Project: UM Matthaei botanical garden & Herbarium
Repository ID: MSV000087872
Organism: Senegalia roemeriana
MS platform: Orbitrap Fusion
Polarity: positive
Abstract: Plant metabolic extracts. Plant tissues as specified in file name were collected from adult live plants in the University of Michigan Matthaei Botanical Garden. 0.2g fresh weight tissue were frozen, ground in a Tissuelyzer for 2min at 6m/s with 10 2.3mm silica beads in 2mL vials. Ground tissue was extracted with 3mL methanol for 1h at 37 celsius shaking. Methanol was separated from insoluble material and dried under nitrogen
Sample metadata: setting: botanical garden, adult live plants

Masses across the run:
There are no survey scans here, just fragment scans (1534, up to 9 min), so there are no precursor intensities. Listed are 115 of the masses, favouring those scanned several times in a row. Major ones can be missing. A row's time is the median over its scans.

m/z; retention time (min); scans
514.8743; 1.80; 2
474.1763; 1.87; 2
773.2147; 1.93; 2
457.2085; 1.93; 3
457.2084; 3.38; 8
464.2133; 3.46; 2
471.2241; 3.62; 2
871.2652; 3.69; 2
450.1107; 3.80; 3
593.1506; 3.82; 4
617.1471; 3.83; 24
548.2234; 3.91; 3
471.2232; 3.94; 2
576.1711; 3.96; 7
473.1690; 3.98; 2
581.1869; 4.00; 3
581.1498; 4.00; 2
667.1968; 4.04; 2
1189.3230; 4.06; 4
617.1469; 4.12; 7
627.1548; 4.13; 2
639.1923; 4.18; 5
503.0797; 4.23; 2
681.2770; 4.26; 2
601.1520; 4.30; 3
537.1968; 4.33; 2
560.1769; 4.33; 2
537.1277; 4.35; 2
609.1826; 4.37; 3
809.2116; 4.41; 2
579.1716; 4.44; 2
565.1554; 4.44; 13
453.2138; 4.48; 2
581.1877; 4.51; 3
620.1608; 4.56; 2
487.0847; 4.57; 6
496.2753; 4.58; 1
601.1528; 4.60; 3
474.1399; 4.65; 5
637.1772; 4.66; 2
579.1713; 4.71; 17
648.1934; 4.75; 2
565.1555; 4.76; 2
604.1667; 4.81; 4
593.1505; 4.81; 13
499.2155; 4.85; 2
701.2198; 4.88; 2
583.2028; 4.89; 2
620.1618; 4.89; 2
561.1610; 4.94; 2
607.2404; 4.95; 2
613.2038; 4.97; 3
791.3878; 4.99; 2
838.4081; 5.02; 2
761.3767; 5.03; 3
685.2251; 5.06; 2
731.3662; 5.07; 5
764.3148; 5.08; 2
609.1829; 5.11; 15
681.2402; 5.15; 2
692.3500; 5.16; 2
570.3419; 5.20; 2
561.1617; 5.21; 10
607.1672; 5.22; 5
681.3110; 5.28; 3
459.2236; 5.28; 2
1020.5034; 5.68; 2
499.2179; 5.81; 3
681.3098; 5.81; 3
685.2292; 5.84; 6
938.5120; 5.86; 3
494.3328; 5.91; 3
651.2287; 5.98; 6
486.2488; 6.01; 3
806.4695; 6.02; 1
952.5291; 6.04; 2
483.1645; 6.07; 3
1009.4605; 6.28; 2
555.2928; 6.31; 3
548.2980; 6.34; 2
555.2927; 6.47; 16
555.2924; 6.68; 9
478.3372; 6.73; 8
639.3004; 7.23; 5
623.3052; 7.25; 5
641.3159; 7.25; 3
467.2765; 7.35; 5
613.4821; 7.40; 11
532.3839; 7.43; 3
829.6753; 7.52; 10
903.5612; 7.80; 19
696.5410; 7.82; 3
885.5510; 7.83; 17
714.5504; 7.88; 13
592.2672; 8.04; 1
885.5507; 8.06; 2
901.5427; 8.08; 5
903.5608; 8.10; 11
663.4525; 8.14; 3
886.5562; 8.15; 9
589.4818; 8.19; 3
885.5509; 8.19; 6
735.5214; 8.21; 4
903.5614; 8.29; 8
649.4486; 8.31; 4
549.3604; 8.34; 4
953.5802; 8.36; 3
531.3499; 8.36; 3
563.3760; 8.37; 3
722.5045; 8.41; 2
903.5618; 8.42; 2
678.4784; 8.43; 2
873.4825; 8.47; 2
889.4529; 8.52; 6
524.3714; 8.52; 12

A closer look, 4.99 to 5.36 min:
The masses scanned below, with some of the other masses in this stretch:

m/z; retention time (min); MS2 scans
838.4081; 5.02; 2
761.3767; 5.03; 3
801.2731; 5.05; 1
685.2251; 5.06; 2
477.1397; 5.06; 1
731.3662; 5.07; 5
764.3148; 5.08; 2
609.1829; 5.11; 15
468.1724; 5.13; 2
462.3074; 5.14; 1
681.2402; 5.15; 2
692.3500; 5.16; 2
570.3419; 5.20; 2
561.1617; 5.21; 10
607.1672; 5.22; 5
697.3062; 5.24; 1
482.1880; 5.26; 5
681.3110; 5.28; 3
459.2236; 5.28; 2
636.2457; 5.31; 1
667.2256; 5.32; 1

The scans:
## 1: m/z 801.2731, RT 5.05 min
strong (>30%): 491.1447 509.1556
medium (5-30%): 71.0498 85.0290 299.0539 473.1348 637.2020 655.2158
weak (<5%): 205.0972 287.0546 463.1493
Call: Precursor loses C6H10O4 to 655.2158. By mass alone: 85.0290 C4H5O2+, 71.0498 C4H7O+.

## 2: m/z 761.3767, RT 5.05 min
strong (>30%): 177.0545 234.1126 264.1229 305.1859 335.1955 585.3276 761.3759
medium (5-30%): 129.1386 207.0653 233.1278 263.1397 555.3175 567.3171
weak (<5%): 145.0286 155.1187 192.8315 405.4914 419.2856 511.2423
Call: By mass alone: 155.1187 C8H15N2O+, 129.1386 C7H17N2+.

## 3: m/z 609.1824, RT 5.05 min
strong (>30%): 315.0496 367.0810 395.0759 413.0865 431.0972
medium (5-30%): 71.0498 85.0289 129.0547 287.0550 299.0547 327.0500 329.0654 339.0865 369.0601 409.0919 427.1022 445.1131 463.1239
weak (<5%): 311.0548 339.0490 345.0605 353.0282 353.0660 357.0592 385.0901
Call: Likely formula C28H32O15 ([M+H]+, ion C28H33O15+). Confidence 0.99.
Assigned peaks: 463.1239: C22H23O11+ | 445.1131: C22H21O10+ | 431.0972: C21H19O10+ | 427.1022: C22H19O9+ | 413.0865: C21H17O9+ | 369.0601: C19H13O8+ | 367.0810: C20H15O7+ | 339.0865: C19H15O6+ | 329.0654: C17H13O7+ | 327.0500: C17H11O7+ | 315.0496: C16H11O7+ | 311.0548: C17H11O6+ | 299.0547: C16H11O6+ | 287.0550: C15H11O6+ | 129.0547: C6H9O3+ | 85.0289: C4H5O2+ | 71.0498: C4H7O+

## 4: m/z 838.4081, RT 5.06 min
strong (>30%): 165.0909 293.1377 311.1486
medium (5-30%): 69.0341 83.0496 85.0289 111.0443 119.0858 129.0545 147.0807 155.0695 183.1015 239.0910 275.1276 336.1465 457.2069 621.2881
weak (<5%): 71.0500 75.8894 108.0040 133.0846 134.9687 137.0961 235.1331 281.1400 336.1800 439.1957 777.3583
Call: Ion formula probably C38H64NO19+. Confidence 0.51.
Assigned peaks: 777.3583: C36H57O18+ loss of C2H7NO | 457.2069: C22H33O10+ | 439.1957: C22H31O9+ | 336.1800: C18H26NO5+ | 311.1486: C16H23O6+ | 293.1377: C16H21O5+ | 275.1276: C16H19O4+ | 239.0910: C12H15O5+ | 235.1331: C14H19O3+ | 183.1015: C10H15O3+ | 165.0909: C10H13O2+ | 155.0695: C8H11O3+ | 147.0807: C10H11O+ | 137.0961: C9H13O+ | 129.0545: C6H9O3+ | 119.0858: C9H11+ | 111.0443: C6H7O2+ | 85.0289: C4H5O2+ | 83.0496: C5H7O+ | 69.0341: C4H5O+

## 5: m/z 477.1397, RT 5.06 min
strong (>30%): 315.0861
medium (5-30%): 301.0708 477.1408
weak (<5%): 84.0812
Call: Ion formula C23H25O11+; adduct and structure open. Confidence 0.92. Class: Flavonoids.
Possible structures for C23H24O11 [M+H]+ (probability): cirsimarin, COc1cc2oc(-c3ccc(OC4OC(CO)C(O)C(O)C4O)cc3)cc(=O)c2c(O)c1OC 0.28 | COc1ccc(-c2coc3c(OC)c(O)c(OC4OC(CO)C(O)C(O)C4O)cc3c2=O)cc1 0.05 | COc1cc(-c2oc3cc(O)cc(O)c3c(=O)c2OC2OC(CO)C(O)C(O)C2O)ccc1C 0.03 | something else 0.64
Assigned peaks: 477.1408: C23H25O11+ precursor | 315.0861: C17H15O6+ | 301.0708: C16H13O6+

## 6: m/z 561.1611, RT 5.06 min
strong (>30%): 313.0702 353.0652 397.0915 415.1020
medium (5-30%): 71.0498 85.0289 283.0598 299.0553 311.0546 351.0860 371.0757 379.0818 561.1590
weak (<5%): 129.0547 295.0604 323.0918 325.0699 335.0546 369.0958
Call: [M+H]+ of C27H28O13; probably cassiaoccidentalin A, CC1OC(c2c(O)cc3oc(-c4ccc(O)cc4)cc(=O)c3c2O)C(OC2OC(C)C(O)C(O)C2O)C(=O)C1O or a near isomer. Confidence 0.85.
Possible structures for C27H28O13 [M+H]+ (probability): cassiaoccidentalin A, CC1OC(c2c(O)cc3oc(-c4ccc(O)cc4)cc(=O)c3c2O)C(OC2OC(C)C(O)C(O)C2O)C(=O)C1O 0.16 | CC1OC(c2c(O)cc(O)c3c(=O)cc(-c4ccc(O)cc4)oc23)C(OC2OC(C)C(O)C(O)C2O)C(=O)C1O 0.04 | something else 0.80
Assigned peaks: 561.1590: C27H29O13+ precursor | 415.1020: C21H19O9+ | 397.0915: C21H17O8+ | 379.0818: C21H15O7+ | 371.0757: C19H15O8+ | 369.0958: C20H17O7+ | 353.0652: C19H13O7+ | 351.0860: C20H15O6+ | 323.0918: C19H15O5+ | 313.0702: C17H13O6+ | 311.0546: C17H11O6+ | 299.0553: C16H11O6+ | 283.0598: C16H11O5+ | 129.0547: C6H9O3+ | 85.0289: C4H5O2+ | 71.0498: C4H7O+

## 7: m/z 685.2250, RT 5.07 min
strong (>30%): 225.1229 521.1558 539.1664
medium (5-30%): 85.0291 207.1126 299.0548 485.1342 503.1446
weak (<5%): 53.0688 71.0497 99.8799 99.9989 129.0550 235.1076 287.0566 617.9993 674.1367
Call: Ion formula probably C33H37N2O14+. Confidence 0.65.
Assigned peaks: 539.1664: C27H27N2O10+ | 521.1558: C27H25N2O9+ | 503.1446: C27H23N2O8+ | 485.1342: C24H23NO10+• | 299.0548: C16H11O6+ | 287.0566: C15H11O6+ | 235.1076: C12H15N2O3+ | 225.1229: C11H17N2O3+ | 207.1126: C11H15N2O2+ | 85.0291: C4H5O2+

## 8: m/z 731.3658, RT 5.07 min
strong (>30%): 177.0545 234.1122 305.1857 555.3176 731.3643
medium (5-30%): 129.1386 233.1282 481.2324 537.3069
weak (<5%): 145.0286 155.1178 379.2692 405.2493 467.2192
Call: Likely formula C40H50N4O9 ([M+H]+, ion C40H51N4O9+). Confidence 0.98.
Possible structures for C40H50N4O9 [M+H]+ (probability): COc1cc(C=CC(=O)NCCCNCCCCN(CCCNC(=O)C=Cc2ccc(O)c(OC)c2)C(=O)C=Cc2ccc(O)c(OC)c2)ccc1O (in silico) 0.21 | something else 0.79
Assigned peaks: 731.3643: C40H51N4O9+ precursor | 555.3176: C30H43N4O6+ | 481.2324: C27H33N2O6+ | 305.1857: C17H25N2O3+ | 234.1122: C13H16NO3+ | 233.1282: C13H17N2O2+ | 177.0545: C10H9O3+ | 129.1386: C7H17N2+

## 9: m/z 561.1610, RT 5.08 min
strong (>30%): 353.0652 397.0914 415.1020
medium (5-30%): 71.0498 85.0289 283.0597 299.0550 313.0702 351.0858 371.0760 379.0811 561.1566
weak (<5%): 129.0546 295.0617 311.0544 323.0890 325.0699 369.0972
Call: Likely formula C27H28O13 ([M+H]+, ion C27H29O13+). Confidence 0.92.
Assigned peaks: 561.1566: C27H29O13+ precursor | 415.1020: C21H19O9+ | 397.0914: C21H17O8+ | 379.0811: C21H15O7+ | 371.0760: C19H15O8+ | 353.0652: C19H13O7+ | 351.0858: C20H15O6+ | 313.0702: C17H13O6+ | 311.0544: C17H11O6+ | 299.0550: C16H11O6+ | 283.0597: C16H11O5+ | 85.0289: C4H5O2+ | 71.0498: C4H7O+

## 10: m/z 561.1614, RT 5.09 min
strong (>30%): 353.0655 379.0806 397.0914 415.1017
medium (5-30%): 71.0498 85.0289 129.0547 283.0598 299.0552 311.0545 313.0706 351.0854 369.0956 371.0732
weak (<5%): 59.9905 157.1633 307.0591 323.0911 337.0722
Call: [M+H]+ of C27H28O13; probably cassiaoccidentalin A, CC1OC(c2c(O)cc3oc(-c4ccc(O)cc4)cc(=O)c3c2O)C(OC2OC(C)C(O)C(O)C2O)C(=O)C1O or a near isomer. Confidence 0.87.
Possible structures for C27H28O13 [M+H]+ (probability): cassiaoccidentalin A, CC1OC(c2c(O)cc3oc(-c4ccc(O)cc4)cc(=O)c3c2O)C(OC2OC(C)C(O)C(O)C2O)C(=O)C1O 0.16 | CC1OC(c2c(O)cc(O)c3c(=O)cc(-c4ccc(O)cc4)oc23)C(OC2OC(C)C(O)C(O)C2O)C(=O)C1O 0.04 | something else 0.80
Assigned peaks: 415.1017: C21H19O9+ | 397.0914: C21H17O8+ | 379.0806: C21H15O7+ | 369.0956: C20H17O7+ | 353.0655: C19H13O7+ | 351.0854: C20H15O6+ | 313.0706: C17H13O6+ | 311.0545: C17H11O6+ | 299.0552: C16H11O6+ | 283.0598: C16H11O5+ | 129.0547: C6H9O3+ | 85.0289: C4H5O2+ | 71.0498: C4H7O+

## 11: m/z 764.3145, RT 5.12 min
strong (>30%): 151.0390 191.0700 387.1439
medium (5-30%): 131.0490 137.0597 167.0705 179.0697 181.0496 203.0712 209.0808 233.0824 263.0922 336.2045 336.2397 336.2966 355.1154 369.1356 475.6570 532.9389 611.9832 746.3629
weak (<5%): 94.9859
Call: [M+NH4]+ of C37H46O16; a weak lead is COc1cc(C2OC(c3cc(OC)c(OC(CO)C(O)c4ccc(OC5OC(CO)C(O)C(O)C5O)c(OC)c4)c(OC)c3)C3COCC23)ccc1O or something close to it. Confidence 0.52.
Assigned peaks: 387.1439: C21H23O7+ | 336.2397: C16H34NO6+ | 263.0922: C14H15O5+ | 209.0808: C11H13O4+ | 203.0712: C12H11O3+ | 191.0700: C11H11O3+ | 181.0496: C9H9O4+ | 179.0697: C10H11O3+ | 167.0705: C9H11O3+ | 151.0390: C8H7O3+ | 137.0597: C8H9O2+ | 131.0490: C9H7O+

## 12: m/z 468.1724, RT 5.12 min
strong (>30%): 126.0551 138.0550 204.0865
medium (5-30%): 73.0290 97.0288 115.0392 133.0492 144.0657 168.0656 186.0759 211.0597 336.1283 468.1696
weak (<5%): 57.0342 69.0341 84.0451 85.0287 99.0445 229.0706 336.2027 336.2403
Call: Ion formula C18H30NO13+; adduct and structure open. Confidence 0.97.
Possible structures for C18H31NO14 [M+H-H2O]+ (probability): CC(=O)NC1C(O)OC(COC2OCC(O)C(O)C2OC2OCC(O)C(O)C2O)C(O)C1O 0.27 | CC(=O)NC1C(O)OC(COC2OCC(OC3OCC(O)C(O)C3O)C(O)C2O)C(O)C1O (in silico) 0.03 | something else 0.70
Assigned peaks: 468.1696: C18H30NO13+ precursor | 336.1283: C13H22NO9+ | 211.0597: C10H11O5+ | 204.0865: C8H14NO5+ | 186.0759: C8H12NO4+ | 168.0656: C8H10NO3+ | 144.0657: C6H10NO3+ | 138.0550: C7H8NO2+ | 133.0492: C5H9O4+ | 126.0551: C6H8NO2+ | 115.0392: C5H7O3+ | 97.0288: C5H5O2+ | 73.0290: C3H5O2+

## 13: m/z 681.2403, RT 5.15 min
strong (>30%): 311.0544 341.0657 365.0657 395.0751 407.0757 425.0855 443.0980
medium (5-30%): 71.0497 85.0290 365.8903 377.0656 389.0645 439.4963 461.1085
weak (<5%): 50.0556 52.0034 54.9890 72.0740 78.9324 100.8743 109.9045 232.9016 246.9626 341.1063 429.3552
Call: Ion formula probably C32H41O16+. This scan alone may not settle the call. Confidence 0.86.
Assigned peaks: 461.1085: C22H21O11+ | 443.0980: C22H19O10+ | 365.0657: C20H13O7+ | 341.0657: C18H13O7+ | 311.0544: C17H11O6+ | 85.0290: C4H5O2+ | 71.0497: C4H7O+

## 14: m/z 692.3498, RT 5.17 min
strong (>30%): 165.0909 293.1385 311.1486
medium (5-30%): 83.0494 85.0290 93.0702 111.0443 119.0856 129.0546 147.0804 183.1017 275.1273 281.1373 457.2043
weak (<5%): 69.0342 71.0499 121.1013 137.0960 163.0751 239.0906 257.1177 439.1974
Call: Likely formula C32H50O15 ([M+NH4]+, ion C32H54NO15+). Confidence 0.99.
Assigned peaks: 311.1486: C16H23O6+ | 293.1385: C16H21O5+ | 281.1373: C15H21O5+ | 275.1273: C16H19O4+ | 183.1017: C10H15O3+ | 165.0909: C10H13O2+ | 147.0804: C10H11O+ | 137.0960: C9H13O+ | 129.0546: C6H9O3+ | 119.0856: C9H11+ | 111.0443: C6H7O2+ | 93.0702: C7H9+ | 85.0290: C4H5O2+ | 83.0494: C5H7O+

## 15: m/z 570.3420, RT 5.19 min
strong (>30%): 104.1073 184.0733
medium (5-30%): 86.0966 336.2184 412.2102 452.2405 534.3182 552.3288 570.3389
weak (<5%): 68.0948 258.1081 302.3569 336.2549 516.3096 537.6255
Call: Tentatively the lipid LPC 18:1;O3 (C26H52NO10P, [M+H]+). Confidence 0.94.
Assigned peaks: 570.3389: C26H53NO10P+ precursor | 552.3288: C26H51NO9P+ loss of H2O | 534.3182: C26H49NO8P+ loss of 2 H2O | 516.3096: C26H47NO7P+ loss of 3 H2O | 452.2405: C20H39NO8P+ | 412.2102: C17H35NO8P+ | 184.0733: C5H15NO4P+ | 104.1073: C5H14NO+ | 86.0966: C5H12N+

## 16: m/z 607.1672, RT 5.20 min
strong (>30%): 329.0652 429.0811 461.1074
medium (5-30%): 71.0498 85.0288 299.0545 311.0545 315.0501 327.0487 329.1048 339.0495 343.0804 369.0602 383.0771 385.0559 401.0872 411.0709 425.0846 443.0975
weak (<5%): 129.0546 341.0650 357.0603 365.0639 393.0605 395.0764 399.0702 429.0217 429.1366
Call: Likely formula C28H30O15 ([M+H]+, ion C28H31O15+). Confidence 0.99.
Assigned peaks: 461.1074: C22H21O11+ | 443.0975: C22H19O10+ | 429.0811: C21H17O10+ | 411.0709: C21H15O9+ | 401.0872: C20H17O9+ | 399.0702: C20H15O9+ | 385.0559: C19H13O9+ | 383.0771: C20H15O8+ | 369.0602: C19H13O8+ | 343.0804: C18H15O7+ | 341.0650: C18H13O7+ | 339.0495: C18H11O7+ | 329.0652: C17H13O7+ | 327.0487: C17H11O7+ | 315.0501: C16H11O7+ | 311.0545: C17H11O6+ | 299.0545: C16H11O6+ | 85.0288: C4H5O2+ | 71.0498: C4H7O+

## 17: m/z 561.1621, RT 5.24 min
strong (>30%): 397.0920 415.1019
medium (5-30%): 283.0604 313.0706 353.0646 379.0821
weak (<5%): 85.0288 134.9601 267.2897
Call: Likely formula C27H28O13 ([M+H]+, ion C27H29O13+). Confidence 0.95.
Assigned peaks: 415.1019: C21H19O9+ | 397.0920: C21H17O8+ | 379.0821: C21H15O7+ | 353.0646: C19H13O7+ | 313.0706: C17H13O6+ | 283.0604: C16H11O5+

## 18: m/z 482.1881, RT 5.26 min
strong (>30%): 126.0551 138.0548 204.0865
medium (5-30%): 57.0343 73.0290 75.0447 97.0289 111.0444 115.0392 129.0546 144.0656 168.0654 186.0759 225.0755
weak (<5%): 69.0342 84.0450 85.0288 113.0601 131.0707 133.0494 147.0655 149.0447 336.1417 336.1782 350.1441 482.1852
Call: Ion formula C19H32NO13+; adduct and structure open. Confidence 1.00.
Assigned peaks: 482.1852: C19H32NO13+ precursor | 350.1441: C14H24NO9+ | 225.0755: C11H13O5+ | 204.0865: C8H14NO5+ | 186.0759: C8H12NO4+ | 168.0654: C8H10NO3+ | 144.0656: C6H10NO3+ | 138.0548: C7H8NO2+ | 133.0494: C5H9O4+ | 129.0546: C6H9O3+ | 126.0551: C6H8NO2+ | 115.0392: C5H7O3+ | 111.0444: C6H7O2+ | 97.0289: C5H5O2+ | 85.0288: C4H5O2+ | 75.0447: C3H7O2+ | 73.0290: C3H5O2+ | 57.0343: C3H5O+

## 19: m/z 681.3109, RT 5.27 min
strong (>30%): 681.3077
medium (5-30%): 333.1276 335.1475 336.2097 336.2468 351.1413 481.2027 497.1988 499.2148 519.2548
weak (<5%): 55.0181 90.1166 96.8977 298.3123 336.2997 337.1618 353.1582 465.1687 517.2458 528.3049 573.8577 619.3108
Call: Ion formula probably C32H50NaO14+. Confidence 0.55.
Assigned peaks: 681.3077: C32H50NaO14+ precursor | 619.3108: C31H48NaO11+ loss of CH2O3 | 528.3049: C29H45NaO7+• | 519.2548: C26H40NaO9+ | 499.2148: C22H36NaO11+ | 497.1988: C22H34NaO11+ | 481.2027: C22H34NaO10+ | 351.1413: C16H24NaO7+ | 337.1618: C16H26NaO6+ | 336.2468: C24H32O+• | 336.2097: C23H28O2+• | 333.1276: C25H17O+ | 55.0181: C3H3O+

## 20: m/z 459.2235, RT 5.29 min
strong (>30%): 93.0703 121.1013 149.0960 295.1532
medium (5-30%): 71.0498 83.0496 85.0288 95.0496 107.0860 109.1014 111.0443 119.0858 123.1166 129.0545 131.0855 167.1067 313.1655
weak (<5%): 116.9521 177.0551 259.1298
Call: Ion formula C22H35O10+; adduct and structure open. This scan alone may not settle the call. Confidence 0.91.
Assigned peaks: 313.1655: C16H25O6+ | 295.1532: C16H23O5+ | 177.0551: C10H9O3+ | 167.1067: C10H15O2+ | 149.0960: C10H13O+ | 131.0855: C10H11+ | 129.0545: C6H9O3+ | 123.1166: C9H15+ | 121.1013: C9H13+ | 119.0858: C9H11+ | 111.0443: C6H7O2+ | 109.1014: C8H13+ | 107.0860: C8H11+ | 95.0496: C6H7O+ | 93.0703: C7H9+ | 85.0288: C4H5O2+ | 83.0496: C5H7O+ | 71.0498: C4H7O+

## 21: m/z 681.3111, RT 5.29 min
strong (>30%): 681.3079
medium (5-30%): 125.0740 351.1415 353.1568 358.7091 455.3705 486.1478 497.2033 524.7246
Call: Ion formula probably C32H50NaO14+. Confidence 0.63.
Assigned peaks: 681.3079: C32H50NaO14+ precursor | 497.2033: C24H33O11+ | 353.1568: C16H26NaO7+ | 351.1415: C16H24NaO7+

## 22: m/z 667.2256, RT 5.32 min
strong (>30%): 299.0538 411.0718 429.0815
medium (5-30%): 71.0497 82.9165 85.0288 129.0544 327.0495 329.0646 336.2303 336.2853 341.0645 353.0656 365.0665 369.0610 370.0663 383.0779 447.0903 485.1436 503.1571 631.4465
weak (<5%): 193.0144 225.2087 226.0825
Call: By mass alone: 85.0288 C4H5O2+, 71.0497 C4H7O+.

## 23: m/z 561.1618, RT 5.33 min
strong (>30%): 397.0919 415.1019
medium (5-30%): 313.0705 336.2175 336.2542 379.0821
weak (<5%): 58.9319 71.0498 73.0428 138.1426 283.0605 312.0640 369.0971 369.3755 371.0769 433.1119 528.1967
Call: Likely formula C27H28O13 ([M+H]+, ion C27H29O13+). Confidence 0.93.
Assigned peaks: 415.1019: C21H19O9+ | 397.0919: C21H17O8+ | 379.0821: C21H15O7+ | 369.0971: C20H17O7+ | 313.0705: C17H13O6+

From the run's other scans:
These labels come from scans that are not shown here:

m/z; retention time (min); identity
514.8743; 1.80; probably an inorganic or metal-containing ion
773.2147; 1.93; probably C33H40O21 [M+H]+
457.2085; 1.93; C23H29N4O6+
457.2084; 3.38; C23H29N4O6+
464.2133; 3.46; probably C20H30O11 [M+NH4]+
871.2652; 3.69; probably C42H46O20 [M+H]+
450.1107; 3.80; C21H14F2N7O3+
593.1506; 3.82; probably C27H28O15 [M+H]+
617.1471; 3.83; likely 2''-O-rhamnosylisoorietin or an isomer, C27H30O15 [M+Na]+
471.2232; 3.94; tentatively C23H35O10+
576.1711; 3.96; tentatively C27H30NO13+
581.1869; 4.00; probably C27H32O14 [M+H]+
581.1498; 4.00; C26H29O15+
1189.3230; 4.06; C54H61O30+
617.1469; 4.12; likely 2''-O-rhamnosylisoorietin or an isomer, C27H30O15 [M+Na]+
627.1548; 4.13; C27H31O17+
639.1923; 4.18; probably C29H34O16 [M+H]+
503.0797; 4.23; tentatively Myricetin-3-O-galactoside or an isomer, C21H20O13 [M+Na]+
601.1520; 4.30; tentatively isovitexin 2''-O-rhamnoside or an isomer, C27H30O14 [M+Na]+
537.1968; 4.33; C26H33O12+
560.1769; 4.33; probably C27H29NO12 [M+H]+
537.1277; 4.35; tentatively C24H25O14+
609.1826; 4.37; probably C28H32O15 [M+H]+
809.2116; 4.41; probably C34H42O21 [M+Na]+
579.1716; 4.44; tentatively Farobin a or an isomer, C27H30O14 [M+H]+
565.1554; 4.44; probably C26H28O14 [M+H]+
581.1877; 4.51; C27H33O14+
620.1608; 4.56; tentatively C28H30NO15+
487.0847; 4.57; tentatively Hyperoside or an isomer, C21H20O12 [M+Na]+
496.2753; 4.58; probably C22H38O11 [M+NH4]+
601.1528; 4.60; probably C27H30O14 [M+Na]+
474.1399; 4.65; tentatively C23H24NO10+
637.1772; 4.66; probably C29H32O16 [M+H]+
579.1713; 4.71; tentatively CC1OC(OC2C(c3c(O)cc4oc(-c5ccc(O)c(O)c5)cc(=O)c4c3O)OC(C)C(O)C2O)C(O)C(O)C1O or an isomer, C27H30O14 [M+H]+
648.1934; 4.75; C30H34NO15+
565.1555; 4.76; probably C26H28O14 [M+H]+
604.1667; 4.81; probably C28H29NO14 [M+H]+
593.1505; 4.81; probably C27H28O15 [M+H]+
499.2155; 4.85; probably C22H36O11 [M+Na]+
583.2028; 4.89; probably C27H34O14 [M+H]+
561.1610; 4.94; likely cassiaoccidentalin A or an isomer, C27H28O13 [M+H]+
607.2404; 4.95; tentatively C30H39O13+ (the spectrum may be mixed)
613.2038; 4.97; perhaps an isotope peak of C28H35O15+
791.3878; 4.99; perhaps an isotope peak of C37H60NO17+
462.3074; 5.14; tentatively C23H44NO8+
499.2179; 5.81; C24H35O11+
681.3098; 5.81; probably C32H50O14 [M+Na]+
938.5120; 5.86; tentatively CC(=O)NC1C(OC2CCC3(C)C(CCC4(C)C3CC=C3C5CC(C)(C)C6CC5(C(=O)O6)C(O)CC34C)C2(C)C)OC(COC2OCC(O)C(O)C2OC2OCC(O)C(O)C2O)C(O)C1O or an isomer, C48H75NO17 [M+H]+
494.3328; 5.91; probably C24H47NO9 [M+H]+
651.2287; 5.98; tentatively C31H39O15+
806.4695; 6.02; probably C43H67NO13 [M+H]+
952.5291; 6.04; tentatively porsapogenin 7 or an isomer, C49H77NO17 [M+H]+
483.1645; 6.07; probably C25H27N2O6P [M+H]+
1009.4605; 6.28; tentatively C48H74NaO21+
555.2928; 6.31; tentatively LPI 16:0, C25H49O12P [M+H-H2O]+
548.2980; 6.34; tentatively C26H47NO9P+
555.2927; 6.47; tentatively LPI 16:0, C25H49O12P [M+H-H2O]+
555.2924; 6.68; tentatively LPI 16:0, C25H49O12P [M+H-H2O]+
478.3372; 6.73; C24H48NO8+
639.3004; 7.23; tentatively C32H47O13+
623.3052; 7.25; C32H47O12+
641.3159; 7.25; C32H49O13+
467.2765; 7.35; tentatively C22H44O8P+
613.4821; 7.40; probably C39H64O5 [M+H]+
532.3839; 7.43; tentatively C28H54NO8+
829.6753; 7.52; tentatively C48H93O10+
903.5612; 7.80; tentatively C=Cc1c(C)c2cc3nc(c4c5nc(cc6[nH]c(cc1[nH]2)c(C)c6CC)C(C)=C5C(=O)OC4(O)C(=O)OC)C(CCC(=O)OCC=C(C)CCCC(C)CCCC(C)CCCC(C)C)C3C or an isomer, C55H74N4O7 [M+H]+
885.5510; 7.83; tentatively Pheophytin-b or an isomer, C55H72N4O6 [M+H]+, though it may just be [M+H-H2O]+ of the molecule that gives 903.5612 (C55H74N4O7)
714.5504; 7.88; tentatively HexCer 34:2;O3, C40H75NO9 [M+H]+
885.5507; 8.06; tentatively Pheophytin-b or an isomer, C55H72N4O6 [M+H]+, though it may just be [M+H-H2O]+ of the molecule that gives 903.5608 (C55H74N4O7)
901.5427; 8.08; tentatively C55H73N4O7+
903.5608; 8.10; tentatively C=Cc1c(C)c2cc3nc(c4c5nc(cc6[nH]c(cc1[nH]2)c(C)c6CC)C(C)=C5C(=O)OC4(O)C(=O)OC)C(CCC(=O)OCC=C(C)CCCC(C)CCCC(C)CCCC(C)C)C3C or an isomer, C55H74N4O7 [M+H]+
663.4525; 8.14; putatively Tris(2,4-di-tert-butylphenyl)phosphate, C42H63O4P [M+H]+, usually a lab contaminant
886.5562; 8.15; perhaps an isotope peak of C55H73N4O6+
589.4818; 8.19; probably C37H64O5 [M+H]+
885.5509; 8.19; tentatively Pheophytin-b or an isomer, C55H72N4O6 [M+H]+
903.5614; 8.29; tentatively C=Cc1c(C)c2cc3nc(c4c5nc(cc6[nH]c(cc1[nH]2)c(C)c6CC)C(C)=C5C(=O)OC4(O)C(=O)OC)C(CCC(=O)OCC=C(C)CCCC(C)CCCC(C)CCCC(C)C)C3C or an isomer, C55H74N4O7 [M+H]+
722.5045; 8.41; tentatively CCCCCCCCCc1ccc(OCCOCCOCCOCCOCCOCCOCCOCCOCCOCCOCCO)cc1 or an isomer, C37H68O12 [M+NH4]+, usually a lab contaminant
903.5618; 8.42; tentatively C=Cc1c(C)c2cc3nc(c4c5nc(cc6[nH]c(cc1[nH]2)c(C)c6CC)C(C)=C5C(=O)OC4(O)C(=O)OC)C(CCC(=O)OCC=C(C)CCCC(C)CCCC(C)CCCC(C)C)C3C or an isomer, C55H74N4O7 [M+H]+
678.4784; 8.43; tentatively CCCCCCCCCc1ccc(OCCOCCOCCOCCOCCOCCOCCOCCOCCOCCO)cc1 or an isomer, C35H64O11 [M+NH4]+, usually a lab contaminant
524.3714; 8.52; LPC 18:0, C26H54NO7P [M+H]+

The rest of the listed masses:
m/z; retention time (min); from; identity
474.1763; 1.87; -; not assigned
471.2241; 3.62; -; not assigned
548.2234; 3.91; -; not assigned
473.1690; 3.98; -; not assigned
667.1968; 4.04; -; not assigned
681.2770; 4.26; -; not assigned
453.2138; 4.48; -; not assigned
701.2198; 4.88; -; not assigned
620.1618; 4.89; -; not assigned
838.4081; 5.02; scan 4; tentatively C38H64NO19+
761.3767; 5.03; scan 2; not assigned
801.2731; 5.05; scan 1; not assigned
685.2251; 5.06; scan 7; tentatively C33H37N2O14+
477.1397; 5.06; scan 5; C23H25O11+
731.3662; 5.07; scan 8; probably C40H50N4O9 [M+H]+
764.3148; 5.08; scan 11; tentatively COc1cc(C2OC(c3cc(OC)c(OC(CO)C(O)c4ccc(OC5OC(CO)C(O)C(O)C5O)c(OC)c4)c(OC)c3)C3COCC23)ccc1O or an isomer, C37H46O16 [M+NH4]+
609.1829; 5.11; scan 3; probably C28H32O15 [M+H]+
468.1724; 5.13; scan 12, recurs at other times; C18H30NO13+ (perhaps background, or a peak's tail)
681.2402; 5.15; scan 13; tentatively C32H41O16+
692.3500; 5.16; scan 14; probably C32H50O15 [M+NH4]+
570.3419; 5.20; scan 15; tentatively LPC 18:1;O3, C26H52NO10P [M+H]+
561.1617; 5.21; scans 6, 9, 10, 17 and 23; likely cassiaoccidentalin A or an isomer, C27H28O13 [M+H]+
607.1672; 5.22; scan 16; probably C28H30O15 [M+H]+
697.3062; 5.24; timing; probably [M+Na]+ of the molecule that gives 692.3500 (C32H50O15)
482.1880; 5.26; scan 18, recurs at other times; C19H32NO13+ (perhaps background, or a peak's tail)
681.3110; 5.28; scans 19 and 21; tentatively C32H50NaO14+
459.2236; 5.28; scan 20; probably C22H35O10+
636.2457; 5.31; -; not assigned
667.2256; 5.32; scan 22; not assigned
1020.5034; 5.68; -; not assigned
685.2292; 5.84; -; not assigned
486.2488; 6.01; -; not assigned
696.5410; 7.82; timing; probably [M+H-H2O]+ of the molecule that gives 714.5504 (tentatively HexCer 34:2;O3)
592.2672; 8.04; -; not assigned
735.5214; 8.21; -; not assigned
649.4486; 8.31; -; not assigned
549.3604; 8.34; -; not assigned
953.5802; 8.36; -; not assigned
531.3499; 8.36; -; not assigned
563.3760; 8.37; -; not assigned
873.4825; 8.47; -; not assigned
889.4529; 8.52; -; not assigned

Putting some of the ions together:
- At 5.16 min, 2 masses probably come from one molecule, C32H50O15: 692.3500 [M+NH4]+ and 697.3062 [M+Na]+.
- At 7.88 min, 2 masses probably come from one molecule, tentatively HexCer 34:2;O3 (C40H75NO9): 714.5504 [M+H]+ and 696.5410 [M+H-H2O]+.